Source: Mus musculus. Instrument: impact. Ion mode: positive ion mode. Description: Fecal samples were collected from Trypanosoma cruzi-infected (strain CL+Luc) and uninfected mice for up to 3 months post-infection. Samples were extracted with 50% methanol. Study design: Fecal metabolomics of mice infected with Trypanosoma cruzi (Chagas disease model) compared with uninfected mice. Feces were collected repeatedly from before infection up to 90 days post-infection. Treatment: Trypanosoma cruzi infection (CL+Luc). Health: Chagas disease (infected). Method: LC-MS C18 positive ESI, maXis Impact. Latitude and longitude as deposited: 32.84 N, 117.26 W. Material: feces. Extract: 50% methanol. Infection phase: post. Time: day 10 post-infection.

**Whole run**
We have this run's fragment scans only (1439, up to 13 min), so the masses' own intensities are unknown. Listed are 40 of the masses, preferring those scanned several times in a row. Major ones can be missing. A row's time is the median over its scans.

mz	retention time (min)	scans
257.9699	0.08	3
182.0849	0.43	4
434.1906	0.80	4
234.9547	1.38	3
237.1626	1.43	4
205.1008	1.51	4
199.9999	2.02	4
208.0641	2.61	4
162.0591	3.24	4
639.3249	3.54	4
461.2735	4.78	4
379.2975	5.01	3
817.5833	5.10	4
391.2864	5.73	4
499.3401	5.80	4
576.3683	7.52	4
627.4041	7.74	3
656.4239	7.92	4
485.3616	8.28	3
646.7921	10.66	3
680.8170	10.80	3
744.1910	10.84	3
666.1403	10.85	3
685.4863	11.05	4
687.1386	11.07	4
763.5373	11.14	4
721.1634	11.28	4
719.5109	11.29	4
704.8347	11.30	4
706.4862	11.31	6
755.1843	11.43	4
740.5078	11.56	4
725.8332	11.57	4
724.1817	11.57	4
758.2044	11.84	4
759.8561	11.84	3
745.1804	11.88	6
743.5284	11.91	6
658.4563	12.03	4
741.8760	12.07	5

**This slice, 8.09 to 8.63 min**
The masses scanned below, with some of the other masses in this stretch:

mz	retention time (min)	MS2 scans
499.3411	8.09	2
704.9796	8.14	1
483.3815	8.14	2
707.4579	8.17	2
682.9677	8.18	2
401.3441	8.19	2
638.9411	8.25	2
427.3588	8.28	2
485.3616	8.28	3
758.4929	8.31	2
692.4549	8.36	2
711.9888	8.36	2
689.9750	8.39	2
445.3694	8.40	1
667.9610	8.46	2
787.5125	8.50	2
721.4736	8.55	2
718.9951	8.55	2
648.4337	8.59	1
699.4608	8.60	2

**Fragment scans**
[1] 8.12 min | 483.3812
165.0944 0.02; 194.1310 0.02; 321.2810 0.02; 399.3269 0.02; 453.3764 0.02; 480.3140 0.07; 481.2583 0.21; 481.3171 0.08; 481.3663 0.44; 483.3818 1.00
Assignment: Tentative composition C30H52NaO3+. This scan alone may not settle the call.

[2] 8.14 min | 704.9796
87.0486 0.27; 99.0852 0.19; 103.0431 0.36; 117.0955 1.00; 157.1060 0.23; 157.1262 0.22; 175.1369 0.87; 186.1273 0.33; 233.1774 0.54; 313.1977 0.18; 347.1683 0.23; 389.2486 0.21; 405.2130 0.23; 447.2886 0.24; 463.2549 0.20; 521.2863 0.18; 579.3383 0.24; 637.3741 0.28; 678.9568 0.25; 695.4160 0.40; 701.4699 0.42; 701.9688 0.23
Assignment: Ranked ion formulas (unconfirmed): C18H21BrF2KN4O16+ 1.00. If right, neutral C18H21BrF2N4O16, [M+K]+.

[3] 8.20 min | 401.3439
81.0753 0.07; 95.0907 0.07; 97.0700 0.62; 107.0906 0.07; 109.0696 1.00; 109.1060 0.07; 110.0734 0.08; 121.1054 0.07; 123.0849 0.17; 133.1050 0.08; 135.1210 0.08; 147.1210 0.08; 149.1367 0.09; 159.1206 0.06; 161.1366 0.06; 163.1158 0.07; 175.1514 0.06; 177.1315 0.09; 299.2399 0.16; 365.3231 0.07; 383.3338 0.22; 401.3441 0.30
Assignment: Ion C27H45O2+, likely [M+H]+ of C27H44O2; structure open. Some main peaks are unassigned, so the spectrum may be mixed.

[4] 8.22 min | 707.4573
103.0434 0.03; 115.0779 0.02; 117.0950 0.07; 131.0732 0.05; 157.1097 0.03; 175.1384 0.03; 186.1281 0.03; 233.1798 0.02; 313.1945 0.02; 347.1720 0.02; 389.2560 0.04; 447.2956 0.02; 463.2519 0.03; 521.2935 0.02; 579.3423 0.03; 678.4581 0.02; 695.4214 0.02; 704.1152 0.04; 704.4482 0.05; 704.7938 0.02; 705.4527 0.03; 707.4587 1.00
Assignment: Tentative composition C34H68NaO13+. This scan alone may not settle the call.

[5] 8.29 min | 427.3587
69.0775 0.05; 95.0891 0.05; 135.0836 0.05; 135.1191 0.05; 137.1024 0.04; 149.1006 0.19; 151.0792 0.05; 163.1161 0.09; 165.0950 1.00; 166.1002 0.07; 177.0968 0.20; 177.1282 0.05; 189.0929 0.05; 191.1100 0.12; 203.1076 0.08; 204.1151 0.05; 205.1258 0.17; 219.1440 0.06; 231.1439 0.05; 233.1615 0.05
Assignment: Ion formula C29H47O2+; adduct and structure open. This scan alone may not settle the call. Some main peaks are unassigned, so the spectrum may be mixed.

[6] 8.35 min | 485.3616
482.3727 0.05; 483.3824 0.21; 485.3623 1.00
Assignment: Ion formula C29H50NaO4+; adduct and structure open. Another ion of the same compound would help confirm this.

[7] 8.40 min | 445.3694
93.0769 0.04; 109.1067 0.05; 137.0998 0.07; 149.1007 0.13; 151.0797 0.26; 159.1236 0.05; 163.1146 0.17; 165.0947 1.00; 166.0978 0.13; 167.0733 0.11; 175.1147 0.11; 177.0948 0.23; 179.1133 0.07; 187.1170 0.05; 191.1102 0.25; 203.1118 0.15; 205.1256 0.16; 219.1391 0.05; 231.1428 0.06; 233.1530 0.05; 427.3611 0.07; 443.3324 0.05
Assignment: Ion formula C29H49O3+; adduct and structure open. This scan alone may not settle the call. Some main peaks are unassigned, so the spectrum may be mixed.

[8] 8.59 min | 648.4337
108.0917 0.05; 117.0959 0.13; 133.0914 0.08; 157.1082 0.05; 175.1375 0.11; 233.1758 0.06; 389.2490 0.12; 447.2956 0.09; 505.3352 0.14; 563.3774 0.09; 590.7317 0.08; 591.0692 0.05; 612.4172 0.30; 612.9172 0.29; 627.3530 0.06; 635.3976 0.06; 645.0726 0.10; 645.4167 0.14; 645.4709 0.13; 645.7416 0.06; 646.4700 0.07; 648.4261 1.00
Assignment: Unassigned.

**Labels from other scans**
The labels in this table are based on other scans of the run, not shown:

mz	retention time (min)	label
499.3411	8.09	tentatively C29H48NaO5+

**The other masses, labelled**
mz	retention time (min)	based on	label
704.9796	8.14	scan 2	unknown
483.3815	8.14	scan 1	tentatively C30H52NaO3+
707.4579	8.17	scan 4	tentatively C34H68NaO13+
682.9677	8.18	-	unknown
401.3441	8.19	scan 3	probably C27H44O2 [M+H]+ (the spectrum may be mixed)
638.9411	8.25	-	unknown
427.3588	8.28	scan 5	probably C29H47O2+ (the spectrum may be mixed)
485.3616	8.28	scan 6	probably C29H50NaO4+
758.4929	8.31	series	probably an ethoxylated polymer, in a series with steps of C2H4O
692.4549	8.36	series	probably an ethoxylated polymer, in a series with steps of C2H4O
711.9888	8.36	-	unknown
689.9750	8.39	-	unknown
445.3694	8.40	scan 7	probably C29H49O3+ (the spectrum may be mixed)
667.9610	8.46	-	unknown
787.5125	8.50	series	probably an ethoxylated polymer, in a series with steps of C2H4O
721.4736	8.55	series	probably an ethoxylated polymer, in a series with steps of C2H4O
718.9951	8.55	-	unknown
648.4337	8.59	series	probably an ethoxylated polymer, in a series with steps of C2H4O
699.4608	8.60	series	probably an ethoxylated polymer, in a series with steps of C2H4O